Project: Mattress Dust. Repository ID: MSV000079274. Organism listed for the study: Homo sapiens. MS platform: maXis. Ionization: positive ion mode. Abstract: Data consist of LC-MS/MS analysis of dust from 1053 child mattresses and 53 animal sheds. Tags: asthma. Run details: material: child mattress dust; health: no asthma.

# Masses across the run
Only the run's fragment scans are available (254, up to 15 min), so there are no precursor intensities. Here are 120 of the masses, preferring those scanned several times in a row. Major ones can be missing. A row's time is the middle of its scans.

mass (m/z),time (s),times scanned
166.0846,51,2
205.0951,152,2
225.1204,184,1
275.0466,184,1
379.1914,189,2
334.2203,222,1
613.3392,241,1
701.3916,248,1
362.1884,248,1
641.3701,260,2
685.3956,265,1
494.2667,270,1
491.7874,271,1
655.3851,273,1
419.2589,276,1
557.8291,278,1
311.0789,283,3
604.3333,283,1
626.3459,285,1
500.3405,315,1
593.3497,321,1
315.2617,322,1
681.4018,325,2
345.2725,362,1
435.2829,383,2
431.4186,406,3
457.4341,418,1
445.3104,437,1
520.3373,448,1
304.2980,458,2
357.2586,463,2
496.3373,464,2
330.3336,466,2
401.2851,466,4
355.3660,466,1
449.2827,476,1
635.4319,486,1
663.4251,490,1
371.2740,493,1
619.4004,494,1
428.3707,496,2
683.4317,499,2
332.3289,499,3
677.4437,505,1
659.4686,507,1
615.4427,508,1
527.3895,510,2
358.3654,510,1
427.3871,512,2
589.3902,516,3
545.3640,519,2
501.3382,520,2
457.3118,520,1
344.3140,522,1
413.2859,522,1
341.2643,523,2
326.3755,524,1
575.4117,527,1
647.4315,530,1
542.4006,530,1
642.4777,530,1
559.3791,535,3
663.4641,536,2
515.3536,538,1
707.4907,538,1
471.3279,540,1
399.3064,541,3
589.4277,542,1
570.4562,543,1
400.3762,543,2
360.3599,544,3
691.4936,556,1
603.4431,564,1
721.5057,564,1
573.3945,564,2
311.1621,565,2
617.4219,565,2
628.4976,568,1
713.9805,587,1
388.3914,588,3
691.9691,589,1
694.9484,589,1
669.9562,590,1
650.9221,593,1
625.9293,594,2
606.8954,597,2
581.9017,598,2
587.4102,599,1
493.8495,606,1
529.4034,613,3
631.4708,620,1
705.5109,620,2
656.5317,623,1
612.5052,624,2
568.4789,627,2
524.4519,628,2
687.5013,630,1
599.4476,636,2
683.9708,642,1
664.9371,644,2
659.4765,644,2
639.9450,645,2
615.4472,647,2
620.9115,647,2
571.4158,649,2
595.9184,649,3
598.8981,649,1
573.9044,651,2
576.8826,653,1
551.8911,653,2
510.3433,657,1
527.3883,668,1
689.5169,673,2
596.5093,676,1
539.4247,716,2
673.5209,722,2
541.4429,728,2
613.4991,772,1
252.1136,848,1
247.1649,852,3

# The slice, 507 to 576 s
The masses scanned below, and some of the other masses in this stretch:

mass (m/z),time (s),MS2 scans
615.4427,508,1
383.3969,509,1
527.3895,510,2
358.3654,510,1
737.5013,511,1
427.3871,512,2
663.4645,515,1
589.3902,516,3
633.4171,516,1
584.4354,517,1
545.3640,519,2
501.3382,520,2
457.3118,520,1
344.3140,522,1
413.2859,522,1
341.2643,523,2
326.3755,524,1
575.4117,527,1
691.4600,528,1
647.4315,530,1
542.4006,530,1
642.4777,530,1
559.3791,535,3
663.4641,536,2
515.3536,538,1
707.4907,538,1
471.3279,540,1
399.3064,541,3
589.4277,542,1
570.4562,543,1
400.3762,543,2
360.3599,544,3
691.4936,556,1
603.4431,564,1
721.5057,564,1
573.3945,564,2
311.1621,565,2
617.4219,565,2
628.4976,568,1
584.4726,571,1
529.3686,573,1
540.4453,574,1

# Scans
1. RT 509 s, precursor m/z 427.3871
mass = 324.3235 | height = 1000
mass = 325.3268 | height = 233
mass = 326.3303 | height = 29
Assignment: Tentatively carboxymethyl-dimethyl-[3-(octadecanoylamino)propyl]azanium, CCCCCCCCCCCCCCCCCC(=O)NCCC[N+](C)(C)CC(=O)[O-] or a related isomer (C25H50N2O3, [M+H]+).
Peak formulas, by exact mass:
324.3235: C21H42NO+

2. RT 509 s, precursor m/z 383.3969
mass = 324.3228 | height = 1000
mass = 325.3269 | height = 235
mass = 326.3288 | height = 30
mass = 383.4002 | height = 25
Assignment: Tentatively trimethyl-[3-(octadecanoylamino)propyl]azanium, CCCCCCCCCCCCCCCCCC(=O)NCCC[N+](C)(C)C or a related isomer (C24H51N2O, [M]+).
Structure candidates for C24H51N2O [M]+, most likely first:
trimethyl-[3-(octadecanoylamino)propyl]azanium, CCCCCCCCCCCCCCCCCC(=O)NCCC[N+](C)(C)C (42%)
trimethyl-[2-[methyl(octadecanoyl)amino]ethyl]azanium, CCCCCCCCCCCCCCCCCC(=O)N(C)CC[N+](C)(C)C (4%)
something else (54%)
Peak formulas, by exact mass:
383.4002: C24H51N2O+ precursor
324.3228: C21H42NO+ (C3H9N lost)

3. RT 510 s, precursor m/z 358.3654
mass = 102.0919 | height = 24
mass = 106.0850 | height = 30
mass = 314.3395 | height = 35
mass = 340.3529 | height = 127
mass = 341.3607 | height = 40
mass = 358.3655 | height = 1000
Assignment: Composition C22H48NO2+; not identified further.

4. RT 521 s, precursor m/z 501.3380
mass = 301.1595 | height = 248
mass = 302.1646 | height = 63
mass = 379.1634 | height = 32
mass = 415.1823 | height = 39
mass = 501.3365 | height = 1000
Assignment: Ion formula probably C25H50NaO8+. A better scan would help confirm this.
Structure candidates for C25H50O8 [M+Na]+, most likely first:
CCCCCCCCCCCC(=O)OCCOCCOCCOCCOCCOCCOC (17%)
something else (83%)
Peak formulas, by exact mass:
501.3365: C25H50NaO8+ precursor
301.1595: C13H26NaO6+

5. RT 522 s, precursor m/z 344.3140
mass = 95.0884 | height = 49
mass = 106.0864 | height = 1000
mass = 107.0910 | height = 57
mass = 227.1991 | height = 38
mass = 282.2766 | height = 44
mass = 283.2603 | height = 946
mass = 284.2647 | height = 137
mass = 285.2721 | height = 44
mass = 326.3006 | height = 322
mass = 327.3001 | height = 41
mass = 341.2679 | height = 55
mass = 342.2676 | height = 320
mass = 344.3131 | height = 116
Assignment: Likely N,N-bis(2-hydroxyethyl)hexadecanamide, CCCCCCCCCCCCCCCC(=O)N(CCO)CCO or a close isomer (C20H41NO3, [M+H]+). Class: Fatty Acyls. A better scan would help confirm this.
Peak formulas, by exact mass:
344.3131: C20H42NO3+ precursor
283.2603: C18H35O2+ (C2H7NO lost)
282.2766: C18H36NO+ (C2H6O2 lost)
106.0864: C4H12NO2+

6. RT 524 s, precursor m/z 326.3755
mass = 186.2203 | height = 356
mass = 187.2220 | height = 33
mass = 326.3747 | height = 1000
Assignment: Didecyl-dimethylammonium, CCCCCCCCCC[N+](C)(C)CCCCCCCCCC or a close isomer (C22H48N, [M]+). Class: Organonitrogen compounds.
Peak formulas, by exact mass:
326.3747: C22H48N+ precursor
186.2203: C12H28N+

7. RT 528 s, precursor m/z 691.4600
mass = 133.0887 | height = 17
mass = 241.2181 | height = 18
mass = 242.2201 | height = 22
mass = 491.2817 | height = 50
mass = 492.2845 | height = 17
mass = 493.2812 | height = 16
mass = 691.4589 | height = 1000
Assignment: Tentatively CCCCCCCCCCCCCC(=O)OCCOCCOCCOCCOCCOCCOCCOCCOCCOCCO or a related isomer (C34H68O12, [M+Na]+). Class: Fatty Acyls. This ion alone may not settle the call.
Peak formulas, by exact mass:
691.4589: C34H68NaO12+ precursor
491.2817: C22H44NaO10+
241.2181: C15H29O2+

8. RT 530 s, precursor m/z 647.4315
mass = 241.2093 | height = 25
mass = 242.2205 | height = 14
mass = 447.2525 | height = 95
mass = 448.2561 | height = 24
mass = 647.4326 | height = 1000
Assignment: Tentatively CCCCCCCCCCCCCC(=O)OCCOCCOCCOCCOCCOCCOCCOCCOCCO or a related isomer (C32H64O11, [M+Na]+). This ion alone may not settle the call.
Peak formulas, by exact mass:
647.4326: C32H64NaO11+ precursor
447.2525: C20H40NaO9+

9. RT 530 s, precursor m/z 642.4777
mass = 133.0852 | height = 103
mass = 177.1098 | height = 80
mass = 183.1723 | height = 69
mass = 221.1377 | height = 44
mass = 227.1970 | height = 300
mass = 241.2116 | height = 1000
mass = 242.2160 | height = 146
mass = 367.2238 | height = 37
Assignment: Elutes with scan 8, and the two masses fit one molecule, C32H64O11, as [M+Na]+ there and [M+NH4]+ here. So this ion is probably C32H68NO11+.

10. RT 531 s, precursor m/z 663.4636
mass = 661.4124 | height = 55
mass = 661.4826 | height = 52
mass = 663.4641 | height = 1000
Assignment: Ion formula probably C33H68NaO11+. This ion alone may not settle the call.

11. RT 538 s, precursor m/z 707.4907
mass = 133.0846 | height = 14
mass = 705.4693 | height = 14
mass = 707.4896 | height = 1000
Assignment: Composition C35H72NaO12+; not identified further. This ion alone may not settle the call.

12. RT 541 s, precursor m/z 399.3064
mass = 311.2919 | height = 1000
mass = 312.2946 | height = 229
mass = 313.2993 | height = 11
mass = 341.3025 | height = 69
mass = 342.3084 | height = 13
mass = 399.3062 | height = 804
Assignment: Tentatively 2-[2-[2-(2-tridecan-7-yloxyethoxy)ethoxy]ethoxy]ethanol, CCCCCCC(CCCCCC)OCCOCCOCCOCCO or a related isomer (C21H44O5, [M+Na]+). Class: Organooxygen compounds. This ion alone may not settle the call.
Peak formulas, by exact mass:
399.3062: C21H44NaO5+ precursor
341.3025: C21H41O3+
311.2919: C20H39O2+

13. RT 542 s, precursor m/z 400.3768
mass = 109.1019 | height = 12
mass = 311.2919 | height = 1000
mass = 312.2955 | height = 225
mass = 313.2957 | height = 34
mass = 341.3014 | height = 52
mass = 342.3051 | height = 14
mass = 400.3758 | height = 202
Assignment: Tentatively 2-hydroxyethyl-dimethyl-(2-octadecanoyloxyethyl)azanium, CCCCCCCCCCCCCCCCCC(=O)OCC[N+](C)(C)CCO or a related isomer (C24H50NO3, [M]+).
Peak formulas, by exact mass:
400.3758: C24H50NO3+ precursor
341.3014: C21H41O3+ (C3H9N lost)
311.2919: C20H39O2+ (C4H11NO lost)

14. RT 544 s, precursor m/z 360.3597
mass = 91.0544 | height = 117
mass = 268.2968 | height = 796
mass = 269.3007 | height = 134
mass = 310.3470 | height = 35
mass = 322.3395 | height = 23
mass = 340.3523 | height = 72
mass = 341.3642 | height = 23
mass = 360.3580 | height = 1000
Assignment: Tentatively Cetalkonium, CCCCCCCCCCCCCCCC[N+](C)(C)Cc1ccccc1 or a related isomer (C25H46N, [M]+). Class: Benzene and substituted derivatives. A better scan would help confirm this.
Peak formulas, by exact mass:
360.3580: C25H46N+ precursor
310.3470: C21H44N+ (C4H2 lost)
268.2968: C18H38N+ (C7H8 lost)
91.0544: C7H7+

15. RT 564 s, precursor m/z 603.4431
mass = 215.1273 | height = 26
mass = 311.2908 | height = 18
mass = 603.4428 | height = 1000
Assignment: C31H64NaO9+; most likely C31H64O9 as [M+Na]+. No structure assigned. A better scan would help confirm this.
Structure candidates for C31H64O9 [M+Na]+, most likely first:
CCCCCCCCCCCCCCCOCCOCCOCCOCCOCCOCCOCCOCCO (20%)
CCCCCCCCCCCCCOCCOCCOCCOCCOCCOCCOCCOCCOCC (12%)
CCCCCCCCCCCCOCC(C)OCC(C)OCC(C)OCCOCCOCCOCCOCCO (3%)
something else (65%)
Peak formulas, by exact mass:
603.4428: C31H64NaO9+ precursor
311.2908: C20H39O2+

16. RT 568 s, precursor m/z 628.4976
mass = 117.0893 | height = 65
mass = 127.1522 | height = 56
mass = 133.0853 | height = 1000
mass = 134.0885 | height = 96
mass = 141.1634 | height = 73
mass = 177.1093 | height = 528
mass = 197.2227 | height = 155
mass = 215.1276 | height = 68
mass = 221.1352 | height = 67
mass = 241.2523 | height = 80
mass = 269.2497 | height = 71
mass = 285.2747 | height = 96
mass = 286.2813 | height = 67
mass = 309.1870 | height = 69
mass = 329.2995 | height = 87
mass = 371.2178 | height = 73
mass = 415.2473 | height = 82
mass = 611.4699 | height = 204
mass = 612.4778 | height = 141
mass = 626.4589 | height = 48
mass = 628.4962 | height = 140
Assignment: C32H70NO10+; most likely C32H66O10 as [M+NH4]+. No structure assigned. Class: Organooxygen compounds. A better scan would help confirm this.
Structure candidates for C32H66O10 [M+NH4]+, most likely first:
CCCCCCCCCCCCCCOCCOCCOCCOCCOCCOCCOCCOCCOCCO (38%)
something else (62%)
Peak formulas, by exact mass:
628.4962: C32H70NO10+ precursor
611.4699: C32H67O10+ (NH3 lost)
269.2497: C17H33O2+
241.2523: C16H33O+
215.1276: C11H19O4+
141.1634: C10H21+
133.0853: C6H13O3+
117.0893: C6H13O2+

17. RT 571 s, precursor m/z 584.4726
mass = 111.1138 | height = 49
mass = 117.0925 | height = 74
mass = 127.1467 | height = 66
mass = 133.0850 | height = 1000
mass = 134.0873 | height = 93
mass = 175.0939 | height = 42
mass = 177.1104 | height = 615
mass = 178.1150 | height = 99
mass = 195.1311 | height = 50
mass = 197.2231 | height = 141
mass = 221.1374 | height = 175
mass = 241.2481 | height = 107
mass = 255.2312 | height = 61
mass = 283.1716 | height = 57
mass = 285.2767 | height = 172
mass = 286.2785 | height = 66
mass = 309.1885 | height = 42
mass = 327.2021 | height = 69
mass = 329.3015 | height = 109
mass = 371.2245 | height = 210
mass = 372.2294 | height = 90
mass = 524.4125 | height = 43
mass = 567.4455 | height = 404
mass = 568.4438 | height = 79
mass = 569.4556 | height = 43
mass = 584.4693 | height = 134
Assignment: Tentatively CCCCCCCCCCCCCCOCCOCCOCCOCCOCCOCCOCCOCCO or a related isomer (C30H62O9, [M+NH4]+). Class: Organooxygen compounds.
Peak formulas, by exact mass:
584.4693: C30H66NO9+ precursor
568.4438: C29H62NO9+ (CH4 lost)
567.4455: C30H63O9+ (NH3 lost)
524.4125: C27H58NO8+ (C3H8O lost)
371.2245: C16H35O9+
327.2021: C14H31O8+
309.1885: C14H29O7+
285.2767: C18H37O2+
255.2312: C16H31O2+
221.1374: C10H21O5+
177.1104: C8H17O4+
133.0850: C6H13O3+
127.1467: C9H19+
117.0925: C6H13O2+

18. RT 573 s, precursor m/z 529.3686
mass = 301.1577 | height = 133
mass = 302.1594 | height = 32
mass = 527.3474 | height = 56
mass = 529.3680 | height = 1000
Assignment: Ion formula probably C29H53O8+. A better scan would help confirm this.

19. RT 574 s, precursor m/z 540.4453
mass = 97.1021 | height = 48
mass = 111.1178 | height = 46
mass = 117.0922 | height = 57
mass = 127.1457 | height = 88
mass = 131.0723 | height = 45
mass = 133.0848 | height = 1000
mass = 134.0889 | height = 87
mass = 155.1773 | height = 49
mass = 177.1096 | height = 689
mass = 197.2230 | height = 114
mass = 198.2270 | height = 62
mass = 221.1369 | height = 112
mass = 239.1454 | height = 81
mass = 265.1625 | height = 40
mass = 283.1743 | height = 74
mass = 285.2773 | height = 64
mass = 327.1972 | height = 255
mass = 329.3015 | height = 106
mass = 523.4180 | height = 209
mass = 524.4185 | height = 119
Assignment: Tentatively CCCCCCCCCCCCCCOCCOCCOCCOCCOCCOCCOCCO or a related isomer (C28H58O8, [M+NH4]+). Class: Organooxygen compounds.
Peak formulas, by exact mass:
524.4185: C27H58NO8+ (CH4 lost)
523.4180: C28H59O8+ (NH3 lost)
327.1972: C14H31O8+
285.2773: C18H37O2+
283.1743: C12H27O7+
265.1625: C12H25O6+
117.0922: C6H13O2+
111.1178: C8H15+
97.1021: C7H13+

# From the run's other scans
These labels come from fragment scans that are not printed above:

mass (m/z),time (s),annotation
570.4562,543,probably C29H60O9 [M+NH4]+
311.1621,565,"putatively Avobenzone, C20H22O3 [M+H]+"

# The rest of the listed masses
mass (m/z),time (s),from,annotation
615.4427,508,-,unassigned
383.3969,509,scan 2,"tentatively trimethyl-[3-(octadecanoylamino)propyl]azanium or an isomer, C24H51N2O [M]+"
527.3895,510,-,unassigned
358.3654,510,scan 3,probably C22H48NO2+
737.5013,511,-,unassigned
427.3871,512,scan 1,"tentatively carboxymethyl-dimethyl-[3-(octadecanoylamino)propyl]azanium or an isomer, C25H50N2O3 [M+H]+, usually a lab contaminant"
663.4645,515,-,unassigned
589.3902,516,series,"probably a PEG-type polymer or detergent, in a series 44.026 Da apart in neutral mass"
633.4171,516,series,"probably a PEG-type polymer or detergent, in a series 44.026 Da apart in neutral mass"
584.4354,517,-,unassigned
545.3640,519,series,"probably a PEG-type polymer or detergent, in a series 44.026 Da apart in neutral mass"
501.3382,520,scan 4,"tentatively C25H50NaO8+, in a PEG-type series, so probably a contaminant"
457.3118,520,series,"probably a PEG-type polymer or detergent, in a series 44.026 Da apart in neutral mass"
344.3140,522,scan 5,"likely N,N-bis(2-hydroxyethyl)hexadecanamide or an isomer, C20H41NO3 [M+H]+, usually a lab contaminant"
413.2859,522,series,"probably a PEG-type polymer or detergent, in a series 44.026 Da apart in neutral mass"
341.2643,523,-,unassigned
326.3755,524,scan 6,"Didecyl-dimethylammonium or an isomer, C22H48N [M]+, usually a lab contaminant"
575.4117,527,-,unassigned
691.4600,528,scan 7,"tentatively CCCCCCCCCCCCCC(=O)OCCOCCOCCOCCOCCOCCOCCOCCOCCOCCO or an isomer, C34H68O12 [M+Na]+, usually a lab contaminant"
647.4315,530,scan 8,"tentatively CCCCCCCCCCCCCC(=O)OCCOCCOCCOCCOCCOCCOCCOCCOCCO or an isomer, C32H64O11 [M+Na]+, usually a lab contaminant"
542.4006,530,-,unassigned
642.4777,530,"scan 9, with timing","probably [M+NH4]+ of the molecule that gives 647.4315 (C32H64O11), usually a lab contaminant"
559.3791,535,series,"probably a PEG-type polymer or detergent, in a series 44.026 Da apart in neutral mass"
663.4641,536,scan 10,tentatively C33H68NaO11+
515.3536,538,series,"probably a PEG-type polymer or detergent, in a series 44.026 Da apart in neutral mass"
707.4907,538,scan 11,probably C35H72NaO12+
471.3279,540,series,"probably a PEG-type polymer or detergent, in a series 44.026 Da apart in neutral mass"
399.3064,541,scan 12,"tentatively 2-[2-[2-(2-tridecan-7-yloxyethoxy)ethoxy]ethoxy]ethanol or an isomer, C21H44O5 [M+Na]+, usually a lab contaminant"
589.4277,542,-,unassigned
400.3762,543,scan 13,"tentatively 2-hydroxyethyl-dimethyl-(2-octadecanoyloxyethyl)azanium or an isomer, C24H50NO3 [M]+, usually a lab contaminant"
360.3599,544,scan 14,"tentatively Cetalkonium or an isomer, C25H46N [M]+, usually a lab contaminant"
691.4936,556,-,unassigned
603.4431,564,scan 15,probably C31H64O9 [M+Na]+
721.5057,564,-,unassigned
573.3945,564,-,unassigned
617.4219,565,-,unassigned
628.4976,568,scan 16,probably C32H66O10 [M+NH4]+
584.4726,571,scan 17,"tentatively CCCCCCCCCCCCCCOCCOCCOCCOCCOCCOCCOCCOCCO or an isomer, C30H62O9 [M+NH4]+, usually a lab contaminant"
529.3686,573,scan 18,tentatively C29H53O8+
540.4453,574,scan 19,"tentatively CCCCCCCCCCCCCCOCCOCCOCCOCCOCCOCCOCCO or an isomer, C28H58O8 [M+NH4]+, usually a lab contaminant"

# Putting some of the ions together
- At 530 s, 2 masses probably come from one molecule, tentatively CCCCCCCCCCCCCC(=O)OCCOCCOCCOCCOCCOCCOCCOCCOCCO or an isomer (C32H64O11), usually a lab contaminant: 647.4315 [M+Na]+ and 642.4777 [M+NH4]+.